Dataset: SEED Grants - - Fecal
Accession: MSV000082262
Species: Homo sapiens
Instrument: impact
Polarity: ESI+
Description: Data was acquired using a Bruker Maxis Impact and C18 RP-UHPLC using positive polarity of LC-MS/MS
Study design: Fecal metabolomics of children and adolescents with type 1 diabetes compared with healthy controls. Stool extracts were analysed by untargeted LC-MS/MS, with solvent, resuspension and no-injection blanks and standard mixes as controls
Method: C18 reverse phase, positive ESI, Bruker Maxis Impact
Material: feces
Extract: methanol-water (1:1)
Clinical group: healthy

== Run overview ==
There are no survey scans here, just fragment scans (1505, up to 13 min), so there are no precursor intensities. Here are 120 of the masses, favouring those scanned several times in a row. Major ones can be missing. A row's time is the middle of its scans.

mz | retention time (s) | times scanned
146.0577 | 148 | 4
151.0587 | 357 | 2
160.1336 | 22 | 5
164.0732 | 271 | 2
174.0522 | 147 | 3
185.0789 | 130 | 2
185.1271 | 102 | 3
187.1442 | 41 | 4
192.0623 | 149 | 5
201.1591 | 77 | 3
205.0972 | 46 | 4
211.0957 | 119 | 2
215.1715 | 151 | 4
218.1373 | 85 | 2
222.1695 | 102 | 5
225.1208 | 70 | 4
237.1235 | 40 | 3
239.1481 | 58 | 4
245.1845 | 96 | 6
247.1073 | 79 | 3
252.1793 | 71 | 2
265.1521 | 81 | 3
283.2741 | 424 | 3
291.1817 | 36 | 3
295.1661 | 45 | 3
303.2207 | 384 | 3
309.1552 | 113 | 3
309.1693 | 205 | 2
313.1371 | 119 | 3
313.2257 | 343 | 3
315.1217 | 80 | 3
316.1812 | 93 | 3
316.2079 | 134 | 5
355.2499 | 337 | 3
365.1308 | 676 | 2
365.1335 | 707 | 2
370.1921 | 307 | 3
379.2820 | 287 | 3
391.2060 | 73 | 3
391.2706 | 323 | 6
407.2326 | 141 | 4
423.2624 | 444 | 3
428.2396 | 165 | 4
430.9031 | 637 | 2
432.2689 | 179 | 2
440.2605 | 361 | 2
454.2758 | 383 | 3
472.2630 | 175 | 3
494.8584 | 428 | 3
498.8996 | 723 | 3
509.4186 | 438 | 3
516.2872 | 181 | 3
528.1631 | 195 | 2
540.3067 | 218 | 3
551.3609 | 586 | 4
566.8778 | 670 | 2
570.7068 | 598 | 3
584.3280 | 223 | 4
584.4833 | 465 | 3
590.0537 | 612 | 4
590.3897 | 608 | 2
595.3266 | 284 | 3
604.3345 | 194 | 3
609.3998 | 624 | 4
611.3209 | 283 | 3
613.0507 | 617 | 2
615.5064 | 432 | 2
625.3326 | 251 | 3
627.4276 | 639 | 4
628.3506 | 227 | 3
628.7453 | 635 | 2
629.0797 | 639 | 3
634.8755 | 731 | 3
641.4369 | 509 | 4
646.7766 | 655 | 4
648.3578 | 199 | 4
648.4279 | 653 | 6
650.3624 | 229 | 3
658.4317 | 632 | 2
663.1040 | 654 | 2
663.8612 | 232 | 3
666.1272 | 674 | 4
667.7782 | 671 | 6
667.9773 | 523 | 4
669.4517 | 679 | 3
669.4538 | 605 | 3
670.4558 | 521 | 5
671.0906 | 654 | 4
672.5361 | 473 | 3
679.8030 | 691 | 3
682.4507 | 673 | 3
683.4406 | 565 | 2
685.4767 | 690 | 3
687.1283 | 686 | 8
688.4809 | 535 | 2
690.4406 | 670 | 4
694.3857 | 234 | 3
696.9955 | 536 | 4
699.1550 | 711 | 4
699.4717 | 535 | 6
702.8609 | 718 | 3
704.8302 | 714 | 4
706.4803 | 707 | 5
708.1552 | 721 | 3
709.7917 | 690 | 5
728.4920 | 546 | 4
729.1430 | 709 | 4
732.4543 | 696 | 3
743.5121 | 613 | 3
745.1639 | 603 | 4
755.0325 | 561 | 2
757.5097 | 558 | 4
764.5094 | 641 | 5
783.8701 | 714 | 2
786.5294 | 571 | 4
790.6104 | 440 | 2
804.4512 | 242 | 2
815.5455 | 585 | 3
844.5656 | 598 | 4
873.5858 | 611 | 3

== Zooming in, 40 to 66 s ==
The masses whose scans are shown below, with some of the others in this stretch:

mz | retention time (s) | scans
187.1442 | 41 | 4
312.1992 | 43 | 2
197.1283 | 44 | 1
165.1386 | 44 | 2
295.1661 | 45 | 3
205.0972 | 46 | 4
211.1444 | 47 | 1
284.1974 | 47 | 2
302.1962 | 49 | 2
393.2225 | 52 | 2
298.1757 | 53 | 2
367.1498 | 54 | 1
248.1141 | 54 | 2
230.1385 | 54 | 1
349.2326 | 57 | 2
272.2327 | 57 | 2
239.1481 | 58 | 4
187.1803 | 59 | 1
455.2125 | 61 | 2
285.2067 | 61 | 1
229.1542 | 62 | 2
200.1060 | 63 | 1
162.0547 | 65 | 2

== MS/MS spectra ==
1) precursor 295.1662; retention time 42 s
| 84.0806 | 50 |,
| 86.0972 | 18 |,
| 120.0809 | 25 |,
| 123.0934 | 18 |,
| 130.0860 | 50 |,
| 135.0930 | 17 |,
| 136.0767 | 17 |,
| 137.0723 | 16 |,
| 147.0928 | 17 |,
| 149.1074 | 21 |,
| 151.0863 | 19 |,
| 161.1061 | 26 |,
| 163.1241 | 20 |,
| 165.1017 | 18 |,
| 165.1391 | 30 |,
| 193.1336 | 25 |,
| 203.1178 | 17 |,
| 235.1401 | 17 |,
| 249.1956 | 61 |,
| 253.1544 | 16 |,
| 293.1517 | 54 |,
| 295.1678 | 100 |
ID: Losses from the precursor: C2H2O to 253.1544, C5H8O4 to 163.1241, C6H10O4 to 149.1074. Small ions: 123.0934 C7H11N2+, 86.0972 C5H12N+, 84.0806 C5H10N+.

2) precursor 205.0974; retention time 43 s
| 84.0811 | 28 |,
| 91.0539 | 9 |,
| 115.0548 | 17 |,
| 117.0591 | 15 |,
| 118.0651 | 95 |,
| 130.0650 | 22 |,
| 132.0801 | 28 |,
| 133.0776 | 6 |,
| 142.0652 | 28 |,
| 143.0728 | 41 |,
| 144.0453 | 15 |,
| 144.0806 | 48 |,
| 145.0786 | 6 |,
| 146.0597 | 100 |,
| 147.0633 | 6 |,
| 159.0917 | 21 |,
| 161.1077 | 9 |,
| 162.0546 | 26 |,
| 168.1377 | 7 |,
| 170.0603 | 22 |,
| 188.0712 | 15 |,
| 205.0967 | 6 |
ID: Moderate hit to Tryptophan, NC(Cc1c[nH]c2ccccc12)C(=O)O; C11H12N2O2 as [M+H]+. The formula is firmer than the structure. Belongs to Organoheterocyclic compounds > Indoles and derivatives.
Annotated peaks:
91.0539 C7H7+
115.0548 C9H7+ loss of C2H6N2O2
118.0651 C8H8N+ loss of C3H5NO2
130.0650 C9H8N+ loss of C2H5NO2
132.0801 C9H10N+ loss of C2H3NO2
142.0652 C10H8N+ loss of CH5NO2
144.0806 C10H10N+ loss of CH3NO2
146.0597 C9H8NO+ loss of C2H5NO
159.0917 C10H11N2+ loss of CH2O2
170.0603 C11H8NO+ loss of H2O + NH3
188.0712 C11H10NO2+ loss of NH3
205.0967 precursor

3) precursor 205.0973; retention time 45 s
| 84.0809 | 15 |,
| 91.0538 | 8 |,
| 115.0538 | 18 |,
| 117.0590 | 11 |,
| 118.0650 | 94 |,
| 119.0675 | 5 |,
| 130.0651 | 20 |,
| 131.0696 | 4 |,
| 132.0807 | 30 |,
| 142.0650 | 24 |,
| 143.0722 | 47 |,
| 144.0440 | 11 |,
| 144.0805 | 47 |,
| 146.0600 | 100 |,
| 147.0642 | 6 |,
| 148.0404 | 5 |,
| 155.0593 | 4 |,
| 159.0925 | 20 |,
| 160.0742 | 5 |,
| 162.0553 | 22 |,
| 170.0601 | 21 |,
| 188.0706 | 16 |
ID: [M+H]+ of Tryptophan (C11H12N2O2); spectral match. NC(Cc1c[nH]c2ccccc12)C(=O)O. (Organoheterocyclic compounds > Indoles and derivatives).
Annotated peaks:
91.0538 C7H7+
115.0538 C9H7+ loss of C2H6N2O2
118.0650 C8H8N+ (*c1c[nH]c2ccccc12)
130.0651 C9H8N+ indolylmethyl (quinolinium)
132.0807 C9H10N+ (*Cc1c[nH]c2ccccc12)
142.0650 C10H8N+ loss of CH5NO2
144.0805 C10H10N+ loss of CH3NO2
146.0600 C9H8NO+ loss of C2H5NO
159.0925 C10H11N2+ tryptophan immonium
170.0601 C11H8NO+ loss of H2O + NH3
188.0706 C11H10NO2+ loss of NH3

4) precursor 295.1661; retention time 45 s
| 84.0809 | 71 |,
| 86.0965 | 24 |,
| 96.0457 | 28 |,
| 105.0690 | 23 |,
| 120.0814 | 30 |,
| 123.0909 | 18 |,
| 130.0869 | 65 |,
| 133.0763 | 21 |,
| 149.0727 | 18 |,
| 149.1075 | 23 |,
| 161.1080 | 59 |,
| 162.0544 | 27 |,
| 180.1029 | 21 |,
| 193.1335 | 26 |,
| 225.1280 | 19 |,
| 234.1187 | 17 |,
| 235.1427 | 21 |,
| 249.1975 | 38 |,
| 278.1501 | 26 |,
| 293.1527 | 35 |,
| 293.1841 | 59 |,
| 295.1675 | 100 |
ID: Losses from the precursor: C2H4O2 to 235.1427, C6H10O4 to 149.1075. Small ions: 86.0965 C5H12N+, 84.0809 C5H10N+.

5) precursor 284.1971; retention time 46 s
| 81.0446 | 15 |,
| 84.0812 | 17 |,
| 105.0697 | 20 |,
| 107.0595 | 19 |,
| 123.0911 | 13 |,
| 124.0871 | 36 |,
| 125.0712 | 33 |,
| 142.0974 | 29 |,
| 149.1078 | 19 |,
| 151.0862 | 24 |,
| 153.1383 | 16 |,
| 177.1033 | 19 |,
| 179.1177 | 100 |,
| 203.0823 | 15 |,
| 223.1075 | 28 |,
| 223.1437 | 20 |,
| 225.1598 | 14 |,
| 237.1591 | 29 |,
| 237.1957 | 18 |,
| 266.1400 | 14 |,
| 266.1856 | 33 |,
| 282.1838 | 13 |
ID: Ion formula probably C14H26N3O3+.
Annotated peaks:
81.0446 C4H5N2+
84.0812 C5H10N+
105.0697 C8H9+
107.0595 C6H7N2+
123.0911 C7H11N2+
124.0871 C6H10N3+
125.0712 C6H9N2O+
142.0974 C6H12N3O+
149.1078 C9H13N2+
151.0862 C8H11N2O+
153.1383 C9H17N2+
179.1177 C10H15N2O+
223.1437 C12H19N2O2+ loss of C2H7NO
225.1598 C12H21N2O2+ loss of C2H5NO
237.1591 C13H21N2O2+ loss of CH5NO
266.1856 C14H24N3O2+ loss of H2O

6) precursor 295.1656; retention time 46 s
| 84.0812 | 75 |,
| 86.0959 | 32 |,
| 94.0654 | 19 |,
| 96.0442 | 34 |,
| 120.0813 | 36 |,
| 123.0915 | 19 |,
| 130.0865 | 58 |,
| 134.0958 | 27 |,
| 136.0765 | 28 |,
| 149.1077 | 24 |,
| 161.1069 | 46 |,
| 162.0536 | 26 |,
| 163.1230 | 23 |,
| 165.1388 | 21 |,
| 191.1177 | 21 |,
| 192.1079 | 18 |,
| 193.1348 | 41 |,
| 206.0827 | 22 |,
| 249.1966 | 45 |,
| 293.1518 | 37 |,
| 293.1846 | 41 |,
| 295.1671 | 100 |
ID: Losses from the precursor: C5H8O4 to 163.1230, C6H10O4 to 149.1077. Small ions: 86.0959 C5H12N+, 84.0812 C5H10N+. Candidate ion formulas, none certain: C15H23N2O4+, score 0.28.

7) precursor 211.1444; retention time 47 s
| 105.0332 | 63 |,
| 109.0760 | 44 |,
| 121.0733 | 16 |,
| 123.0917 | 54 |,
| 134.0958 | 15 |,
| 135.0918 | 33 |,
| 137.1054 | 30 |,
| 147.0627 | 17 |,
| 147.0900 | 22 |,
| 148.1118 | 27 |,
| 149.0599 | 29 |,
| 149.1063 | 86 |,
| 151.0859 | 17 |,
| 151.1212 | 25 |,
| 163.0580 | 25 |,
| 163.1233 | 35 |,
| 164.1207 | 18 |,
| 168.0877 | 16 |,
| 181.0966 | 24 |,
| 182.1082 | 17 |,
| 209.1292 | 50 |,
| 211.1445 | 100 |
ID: Ion formula probably C11H19N2O2+.
Annotated peaks:
105.0332 C7H5O+
109.0760 C6H9N2+
123.0917 C7H11N2+ loss of C4H8O2
134.0958 C9H12N+ loss of C2H7NO2
135.0918 C8H11N2+ loss of C3H8O2
148.1118 C10H14N+ loss of CH5NO2
149.1063 C9H13N2+ loss of C2H6O2
151.0859 C8H11N2O+ loss of C3H8O
163.1233 C10H15N2+ loss of CH4O2
181.0966 C9H13N2O2+ loss of C2H6
211.1445 precursor

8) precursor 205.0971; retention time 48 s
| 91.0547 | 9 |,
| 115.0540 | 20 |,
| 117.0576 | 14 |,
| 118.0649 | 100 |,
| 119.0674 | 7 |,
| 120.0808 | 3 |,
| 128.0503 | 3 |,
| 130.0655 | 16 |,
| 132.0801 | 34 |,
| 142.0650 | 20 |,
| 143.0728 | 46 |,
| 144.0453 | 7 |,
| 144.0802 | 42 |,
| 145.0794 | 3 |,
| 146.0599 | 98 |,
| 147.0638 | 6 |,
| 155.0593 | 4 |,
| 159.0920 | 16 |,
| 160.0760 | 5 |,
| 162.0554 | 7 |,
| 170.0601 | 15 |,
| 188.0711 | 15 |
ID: Putatively Tryptophan (C11H12N2O2, [M+H]+): NC(Cc1c[nH]c2ccccc12)C(=O)O. Belongs to Organoheterocyclic compounds > Indoles and derivatives.
Annotated peaks:
91.0547 C7H7+
115.0540 C9H7+ loss of C2H6N2O2
118.0649 C8H8N+ (*c1c[nH]c2ccccc12)
130.0655 C9H8N+ indolylmethyl (quinolinium)
132.0801 C9H10N+ (*Cc1c[nH]c2ccccc12)
142.0650 C10H8N+ loss of CH5NO2
144.0802 C10H10N+ loss of CH3NO2
146.0599 C9H8NO+ loss of C2H5NO
159.0920 C10H11N2+ tryptophan immonium
170.0601 C11H8NO+ loss of H2O + NH3
188.0711 C11H10NO2+ loss of NH3

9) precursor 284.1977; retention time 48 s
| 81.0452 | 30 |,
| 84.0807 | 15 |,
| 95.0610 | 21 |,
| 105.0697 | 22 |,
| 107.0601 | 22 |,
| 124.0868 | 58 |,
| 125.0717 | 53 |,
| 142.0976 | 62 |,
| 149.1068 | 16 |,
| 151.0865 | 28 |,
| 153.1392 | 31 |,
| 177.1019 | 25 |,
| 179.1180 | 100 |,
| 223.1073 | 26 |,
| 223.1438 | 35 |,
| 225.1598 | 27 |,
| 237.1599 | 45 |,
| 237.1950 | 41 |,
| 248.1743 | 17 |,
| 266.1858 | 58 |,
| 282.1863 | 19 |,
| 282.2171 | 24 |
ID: Ion formula probably C14H26N3O3+.
Annotated peaks:
81.0452 C4H5N2+
84.0807 C5H10N+
95.0610 C5H7N2+
105.0697 C8H9+
107.0601 C6H7N2+
124.0868 C6H10N3+
125.0717 C6H9N2O+
142.0976 C6H12N3O+
149.1068 C9H13N2+
151.0865 C8H11N2O+
153.1392 C9H17N2+
179.1180 C10H15N2O+
223.1438 C12H19N2O2+ loss of C2H7NO
225.1598 C12H21N2O2+ loss of C2H5NO
237.1599 C13H21N2O2+ loss of CH5NO
248.1743 C14H22N3O+ loss of 2 H2O
266.1858 C14H24N3O2+ loss of H2O

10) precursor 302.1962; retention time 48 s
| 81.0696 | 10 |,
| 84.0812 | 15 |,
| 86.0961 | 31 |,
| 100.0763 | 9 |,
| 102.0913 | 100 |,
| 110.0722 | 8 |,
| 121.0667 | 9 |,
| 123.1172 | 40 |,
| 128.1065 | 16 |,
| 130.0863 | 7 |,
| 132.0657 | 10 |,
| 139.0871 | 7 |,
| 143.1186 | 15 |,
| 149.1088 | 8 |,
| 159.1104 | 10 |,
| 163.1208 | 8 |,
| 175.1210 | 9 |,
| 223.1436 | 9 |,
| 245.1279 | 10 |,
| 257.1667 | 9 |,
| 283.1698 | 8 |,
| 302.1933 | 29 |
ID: Ion C15H28NO5+, likely [M+H]+ of C15H27NO5; structure open. This scan alone may not settle the call.
Chance of each structure for C15H27NO5 [M+H]+:
CC1(C)CC(OC(=O)CCC(=O)O)CC(C)(C)N1CCO (10%)
CCON1C(C)(C)CC(OC(=O)CCC(=O)O)CC1(C)C (4%)
other (86%)
Annotated peaks:
81.0696 C6H9+
84.0812 C5H10N+
86.0961 C5H12N+
100.0763 C5H10NO+
102.0913 C5H12NO+
121.0667 C8H9O+
123.1172 C9H15+
128.1065 C7H14NO+
130.0863 C6H12NO2+
132.0657 C5H10NO3+
302.1933 precursor

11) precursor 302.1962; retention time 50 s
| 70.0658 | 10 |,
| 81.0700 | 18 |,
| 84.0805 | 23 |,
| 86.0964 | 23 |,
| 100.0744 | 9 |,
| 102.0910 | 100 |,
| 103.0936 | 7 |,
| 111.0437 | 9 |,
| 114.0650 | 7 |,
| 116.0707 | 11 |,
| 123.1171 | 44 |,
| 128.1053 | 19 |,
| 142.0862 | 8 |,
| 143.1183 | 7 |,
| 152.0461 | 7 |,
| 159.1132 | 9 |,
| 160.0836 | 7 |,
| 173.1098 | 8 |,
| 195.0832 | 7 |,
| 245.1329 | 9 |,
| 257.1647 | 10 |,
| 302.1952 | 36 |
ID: Ion formula probably C15H28NO5+. This scan alone may not settle the call.
Chance of each structure for C15H27NO5 [M+H]+:
CCON1C(C)(C)CC(OC(=O)CCC(=O)O)CC1(C)C (10%)
CC1(C)CC(OC(=O)CCC(=O)O)CC(C)(C)N1CCO (7%)
CC(CC=O)CN(C(=O)OC(C)(C)C)C(=O)OC(C)(C)C (3%)
other (80%)
Annotated peaks:
70.0658 C4H8N+
81.0700 C6H9+
84.0805 C5H10N+
86.0964 C5H12N+
100.0744 C5H10NO+
102.0910 C5H12NO+
111.0437 C6H7O2+
116.0707 C5H10NO2+
123.1171 C9H15+
142.0862 C7H12NO2+
302.1952 precursor

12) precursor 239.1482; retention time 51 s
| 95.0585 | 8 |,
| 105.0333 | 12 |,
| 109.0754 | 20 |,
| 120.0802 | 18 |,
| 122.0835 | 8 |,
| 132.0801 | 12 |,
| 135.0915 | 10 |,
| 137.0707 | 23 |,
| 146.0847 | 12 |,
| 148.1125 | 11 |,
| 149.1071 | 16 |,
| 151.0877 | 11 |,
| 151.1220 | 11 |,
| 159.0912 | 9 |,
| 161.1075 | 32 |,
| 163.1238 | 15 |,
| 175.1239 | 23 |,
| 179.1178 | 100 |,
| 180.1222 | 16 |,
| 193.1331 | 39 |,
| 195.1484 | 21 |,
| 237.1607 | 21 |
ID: Ion formula probably C11H19N4O2+. This spectrum alone may not be enough to confirm it.
Annotated peaks:
105.0333 C7H5O+
109.0754 C6H9N2+
120.0802 C8H10N+
132.0801 C9H10N+
135.0915 C8H11N2+
137.0707 C7H9N2O+
148.1125 C10H14N+ loss of CH5N3O2
149.1071 C9H13N2+ loss of C2H6N2O2
151.0877 C8H11N2O+ loss of C3H8N2O
151.1220 C9H15N2+ loss of C2H4N2O2
159.0912 C10H11N2+
161.1075 C10H13N2+ loss of CH6N2O2
163.1238 C10H15N2+ loss of CH4N2O2
179.1178 C10H15N2O+ loss of CH4N2O

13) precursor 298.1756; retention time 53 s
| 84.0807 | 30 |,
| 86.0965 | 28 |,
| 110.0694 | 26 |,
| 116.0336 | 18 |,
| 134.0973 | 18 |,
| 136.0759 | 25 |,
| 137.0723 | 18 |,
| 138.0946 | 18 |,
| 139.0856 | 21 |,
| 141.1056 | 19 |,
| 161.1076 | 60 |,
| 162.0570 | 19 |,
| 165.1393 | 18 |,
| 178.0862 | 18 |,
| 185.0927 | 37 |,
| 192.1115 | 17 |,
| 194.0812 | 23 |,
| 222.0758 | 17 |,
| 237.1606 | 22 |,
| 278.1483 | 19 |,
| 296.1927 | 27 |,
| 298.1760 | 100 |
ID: Candidate ion formulas, none certain: C14H24N3O4+, score 0.63. The first would be C14H23N3O4 as [M+H]+. Under C14H24N3O4+: fragment formulas: 237.1606 C13H21N2O2+, 194.0812 C10H12NO3+, 185.0927 C8H13N2O3+, 178.0862 C10H12NO2+, 165.1393 C10H17N2+, 162.0570 C9H8NO2+, 161.1076 C10H13N2+, 139.0856 C7H11N2O+, 137.0723 C7H9N2O+, 136.0759 C8H10NO+, 134.0973 C9H12N+, 116.0336 C4H6NO3+, 86.0965 C5H12N+, 84.0807 C5H10N+.

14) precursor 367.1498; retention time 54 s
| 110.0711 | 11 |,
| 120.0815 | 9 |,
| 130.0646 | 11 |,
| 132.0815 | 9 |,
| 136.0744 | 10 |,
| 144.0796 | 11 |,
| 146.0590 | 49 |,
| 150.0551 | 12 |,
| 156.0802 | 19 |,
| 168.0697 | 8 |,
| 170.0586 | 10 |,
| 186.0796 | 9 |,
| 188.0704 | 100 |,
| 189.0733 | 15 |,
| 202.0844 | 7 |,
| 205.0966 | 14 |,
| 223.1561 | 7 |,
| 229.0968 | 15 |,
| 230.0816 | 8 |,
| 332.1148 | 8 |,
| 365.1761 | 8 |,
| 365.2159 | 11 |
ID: Ion C17H23N2O7+, likely [M+H]+ of C17H22N2O7; structure open.
Annotated peaks:
120.0815 C8H10N+
130.0646 C9H8N+
132.0815 C9H10N+
136.0744 C8H10NO+
144.0796 C10H10N+
146.0590 C9H8NO+
150.0551 C8H8NO2+
156.0802 C11H10N+
170.0586 C11H8NO+
188.0704 C11H10NO2+
205.0966 C11H13N2O2+
229.0968 C13H13N2O2+
230.0816 C13H12NO3+
332.1148 C17H18NO6+ loss of H2O + NH3

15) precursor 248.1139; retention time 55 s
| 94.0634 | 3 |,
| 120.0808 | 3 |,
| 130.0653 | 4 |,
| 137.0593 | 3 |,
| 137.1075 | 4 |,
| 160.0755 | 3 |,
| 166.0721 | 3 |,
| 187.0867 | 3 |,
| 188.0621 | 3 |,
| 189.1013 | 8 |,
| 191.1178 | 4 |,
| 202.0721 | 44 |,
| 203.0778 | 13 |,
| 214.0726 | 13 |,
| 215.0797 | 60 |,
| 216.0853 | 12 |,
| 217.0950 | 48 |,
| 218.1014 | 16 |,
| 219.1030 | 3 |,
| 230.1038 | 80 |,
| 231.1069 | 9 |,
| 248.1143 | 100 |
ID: Ion C11H14N5O2+, likely [M+H]+ of C11H13N5O2; structure open. This scan alone may not settle the call.
Chance of each structure for C11H13N5O2 [M+H]+:
CC(CO)c1cn2c3nc[nH]c3c(=O)n(C)c2n1 (in silico) (11%)
other (89%)
Annotated peaks:
130.0653 C9H8N+
137.1075 C8H13N2+
202.0721 C9H8N5O+ loss of C2H6O
214.0726 C10H8N5O+
230.1038 C11H12N5O+ loss of H2O
248.1143 precursor

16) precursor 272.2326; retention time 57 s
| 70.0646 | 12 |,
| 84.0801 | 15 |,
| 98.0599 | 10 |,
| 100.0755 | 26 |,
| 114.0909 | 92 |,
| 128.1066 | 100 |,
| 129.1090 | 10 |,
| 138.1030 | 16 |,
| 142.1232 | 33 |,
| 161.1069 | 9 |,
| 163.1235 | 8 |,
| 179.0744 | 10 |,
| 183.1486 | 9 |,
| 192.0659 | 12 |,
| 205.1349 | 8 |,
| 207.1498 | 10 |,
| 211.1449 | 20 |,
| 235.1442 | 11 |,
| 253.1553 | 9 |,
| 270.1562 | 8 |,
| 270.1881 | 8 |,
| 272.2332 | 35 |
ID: Ion formula probably C14H30N3O2+.
Annotated peaks:
70.0646 C4H8N+
84.0801 C5H10N+
98.0599 C5H8NO+
100.0755 C5H10NO+
114.0909 C6H12NO+
128.1066 C7H14NO+
138.1030 C7H12N3+
142.1232 C8H16NO+
183.1486 C10H19N2O+ loss of C4H11NO
272.2332 precursor

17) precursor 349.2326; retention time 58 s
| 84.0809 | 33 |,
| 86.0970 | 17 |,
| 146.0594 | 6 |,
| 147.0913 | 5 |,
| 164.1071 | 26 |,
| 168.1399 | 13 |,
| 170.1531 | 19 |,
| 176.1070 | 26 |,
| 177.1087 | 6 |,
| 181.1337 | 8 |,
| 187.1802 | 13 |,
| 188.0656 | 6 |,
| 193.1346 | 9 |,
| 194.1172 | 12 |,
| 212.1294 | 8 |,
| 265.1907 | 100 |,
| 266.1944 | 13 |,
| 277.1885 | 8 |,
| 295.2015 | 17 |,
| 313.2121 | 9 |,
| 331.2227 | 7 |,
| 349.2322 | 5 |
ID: Ion C16H33N2O6+, likely [M+H]+ of C16H32N2O6; structure open.
Annotated peaks:
84.0809 C5H10N+
86.0970 C5H12N+
146.0594 C9H8NO+
147.0913 C9H11N2+
164.1071 C10H14NO+
168.1399 C10H18NO+
170.1531 C10H20NO+
176.1070 C11H14NO+
181.1337 C10H17N2O+
187.1802 C10H23N2O+
265.1907 C15H25N2O2+
295.2015 C16H27N2O3+ loss of 3 H2O
313.2121 C16H29N2O4+ loss of 2 H2O
331.2227 C16H31N2O5+ loss of H2O
349.2322 precursor

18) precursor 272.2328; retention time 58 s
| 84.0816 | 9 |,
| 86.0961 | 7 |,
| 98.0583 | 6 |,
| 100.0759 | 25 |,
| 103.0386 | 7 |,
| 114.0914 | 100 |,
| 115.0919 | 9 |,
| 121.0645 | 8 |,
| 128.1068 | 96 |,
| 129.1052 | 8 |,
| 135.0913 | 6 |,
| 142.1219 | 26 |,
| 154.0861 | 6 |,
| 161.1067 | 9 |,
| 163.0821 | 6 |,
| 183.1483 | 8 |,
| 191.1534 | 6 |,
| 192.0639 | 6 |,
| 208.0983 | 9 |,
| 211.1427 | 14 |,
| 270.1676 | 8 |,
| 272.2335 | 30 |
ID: Ion formula C14H30N3O2+; adduct and structure open.
Annotated peaks:
84.0816 C5H10N+
86.0961 C5H12N+
98.0583 C5H8NO+
100.0759 C5H10NO+
114.0914 C6H12NO+
121.0645 C8H9O+
128.1068 C7H14NO+
135.0913 C8H11N2+
142.1219 C8H16NO+
183.1483 C10H19N2O+ loss of C4H11NO
191.1534 C12H19N2+
272.2335 precursor

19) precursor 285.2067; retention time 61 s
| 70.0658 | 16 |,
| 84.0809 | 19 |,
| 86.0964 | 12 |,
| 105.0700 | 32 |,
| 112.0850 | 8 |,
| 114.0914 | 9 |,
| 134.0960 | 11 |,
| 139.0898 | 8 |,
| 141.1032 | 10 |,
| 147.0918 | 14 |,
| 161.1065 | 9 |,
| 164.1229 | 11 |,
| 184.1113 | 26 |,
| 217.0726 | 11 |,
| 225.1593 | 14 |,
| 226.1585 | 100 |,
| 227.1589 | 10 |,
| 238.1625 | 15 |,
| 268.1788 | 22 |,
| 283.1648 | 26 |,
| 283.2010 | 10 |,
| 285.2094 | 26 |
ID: Losses from the precursor: NH3 to 268.1788. Small ions: 86.0964 C5H12N+, 84.0809 C5H10N+, 70.0658 C4H8N+. Candidate ion formulas, none certain: C17H25N4+, score 0.42.

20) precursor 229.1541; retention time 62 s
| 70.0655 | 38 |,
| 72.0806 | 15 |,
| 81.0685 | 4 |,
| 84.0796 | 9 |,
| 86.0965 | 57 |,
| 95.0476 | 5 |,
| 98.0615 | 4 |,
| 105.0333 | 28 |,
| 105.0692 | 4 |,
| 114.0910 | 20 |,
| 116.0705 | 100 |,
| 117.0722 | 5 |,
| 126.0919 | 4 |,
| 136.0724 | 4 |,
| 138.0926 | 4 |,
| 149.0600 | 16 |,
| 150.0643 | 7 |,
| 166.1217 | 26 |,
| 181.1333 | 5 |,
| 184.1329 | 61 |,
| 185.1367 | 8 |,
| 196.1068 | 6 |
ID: Ion C11H21N2O3+, likely [M+H]+ of C11H20N2O3; structure open. Class: Carboxylic acids and derivatives.
Chance of each structure for C11H20N2O3 [M+H]+:
Leucylproline, CC(C)CC(N)C(=O)N1CCCC1C(=O)O (21%)
other (79%)
Annotated peaks:
70.0655 C4H8N+
72.0806 C4H10N+
81.0685 C6H9+
84.0796 C5H10N+
86.0965 C5H12N+
95.0476 C6H7O+
98.0615 C5H8NO+
105.0333 C7H5O+
105.0692 C8H9+
114.0910 C6H12NO+
116.0705 C5H10NO2+
126.0919 C7H12NO+
138.0926 C8H12NO+ loss of C3H9NO2
166.1217 C10H16NO+ loss of CH5NO2
181.1333 C10H17N2O+ loss of CH4O2
184.1329 C10H18NO2+ loss of CH3NO

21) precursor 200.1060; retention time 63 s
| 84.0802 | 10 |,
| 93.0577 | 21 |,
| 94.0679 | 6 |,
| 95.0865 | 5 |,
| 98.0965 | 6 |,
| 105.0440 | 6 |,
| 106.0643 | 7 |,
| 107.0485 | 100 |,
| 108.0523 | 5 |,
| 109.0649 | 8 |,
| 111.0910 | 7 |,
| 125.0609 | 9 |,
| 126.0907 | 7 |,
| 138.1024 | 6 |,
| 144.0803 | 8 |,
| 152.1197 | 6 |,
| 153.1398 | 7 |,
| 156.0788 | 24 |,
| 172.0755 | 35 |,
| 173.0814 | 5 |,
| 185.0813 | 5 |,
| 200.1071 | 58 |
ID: Ion C13H14NO+, likely [M+H]+ of C13H13NO; structure open. This scan alone may not settle the call.
Chance of each structure for C13H13NO [M+H]+:
4-(2-pyridin-2-ylethyl)phenol, Oc1ccc(CCc2ccccn2)cc1 (11%)
other (89%)
Annotated peaks:
84.0802 C5H10N+
95.0865 C7H11+
106.0643 C7H8N+ loss of C6H6O
107.0485 C7H7O+ loss of C6H7N
109.0649 C7H9O+ loss of C6H5N
144.0803 C10H10N+ loss of C3H4O
172.0755 C11H10NO+ loss of C2H4
200.1071 precursor

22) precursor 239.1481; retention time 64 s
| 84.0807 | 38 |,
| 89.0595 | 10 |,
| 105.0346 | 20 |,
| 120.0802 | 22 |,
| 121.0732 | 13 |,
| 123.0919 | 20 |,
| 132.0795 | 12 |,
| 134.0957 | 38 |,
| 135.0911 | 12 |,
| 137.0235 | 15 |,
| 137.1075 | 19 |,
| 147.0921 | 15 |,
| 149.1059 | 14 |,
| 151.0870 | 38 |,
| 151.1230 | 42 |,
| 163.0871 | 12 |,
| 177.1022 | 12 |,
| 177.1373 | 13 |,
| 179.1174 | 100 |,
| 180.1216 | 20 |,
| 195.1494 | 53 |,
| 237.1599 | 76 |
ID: Ion formula probably C11H19N4O2+. This spectrum alone may not be enough to confirm it.
Annotated peaks:
84.0807 C5H10N+
105.0346 C7H5O+
120.0802 C8H10N+
123.0919 C7H11N2+
132.0795 C9H10N+
134.0957 C9H12N+
135.0911 C8H11N2+
137.1075 C8H13N2+
147.0921 C9H11N2+ loss of C2H8N2O2
149.1059 C9H13N2+ loss of C2H6N2O2
151.0870 C8H11N2O+ loss of C3H8N2O
151.1230 C9H15N2+ loss of C2H4N2O2
163.0871 C9H11N2O+ loss of C2H8N2O
177.1022 C10H13N2O+ loss of CH6N2O
179.1174 C10H15N2O+ loss of CH4N2O

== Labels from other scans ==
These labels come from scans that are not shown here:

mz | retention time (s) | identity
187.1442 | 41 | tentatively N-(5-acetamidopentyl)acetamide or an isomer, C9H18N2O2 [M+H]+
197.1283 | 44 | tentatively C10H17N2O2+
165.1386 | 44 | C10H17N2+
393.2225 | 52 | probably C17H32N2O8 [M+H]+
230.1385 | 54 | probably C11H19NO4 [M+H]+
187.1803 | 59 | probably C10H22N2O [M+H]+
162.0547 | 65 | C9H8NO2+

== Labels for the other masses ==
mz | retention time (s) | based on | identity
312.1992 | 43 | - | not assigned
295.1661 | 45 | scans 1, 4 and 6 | not assigned
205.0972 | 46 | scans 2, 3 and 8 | putatively Tryptophan, C11H12N2O2 [M+H]+
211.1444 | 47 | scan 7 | tentatively C11H19N2O2+
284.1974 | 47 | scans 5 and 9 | tentatively C14H26N3O3+
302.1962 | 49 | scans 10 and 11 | probably C15H27NO5 [M+H]+
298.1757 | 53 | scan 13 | not assigned
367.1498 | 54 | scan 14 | probably C17H22N2O7 [M+H]+
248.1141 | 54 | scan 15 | probably C11H13N5O2 [M+H]+
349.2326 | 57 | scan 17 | probably C16H32N2O6 [M+H]+
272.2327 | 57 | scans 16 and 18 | tentatively C14H30N3O2+
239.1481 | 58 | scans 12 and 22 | tentatively C11H19N4O2+
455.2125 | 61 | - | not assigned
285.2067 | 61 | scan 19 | not assigned
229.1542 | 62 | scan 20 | probably C11H20N2O3 [M+H]+
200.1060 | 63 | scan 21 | probably C13H13NO [M+H]+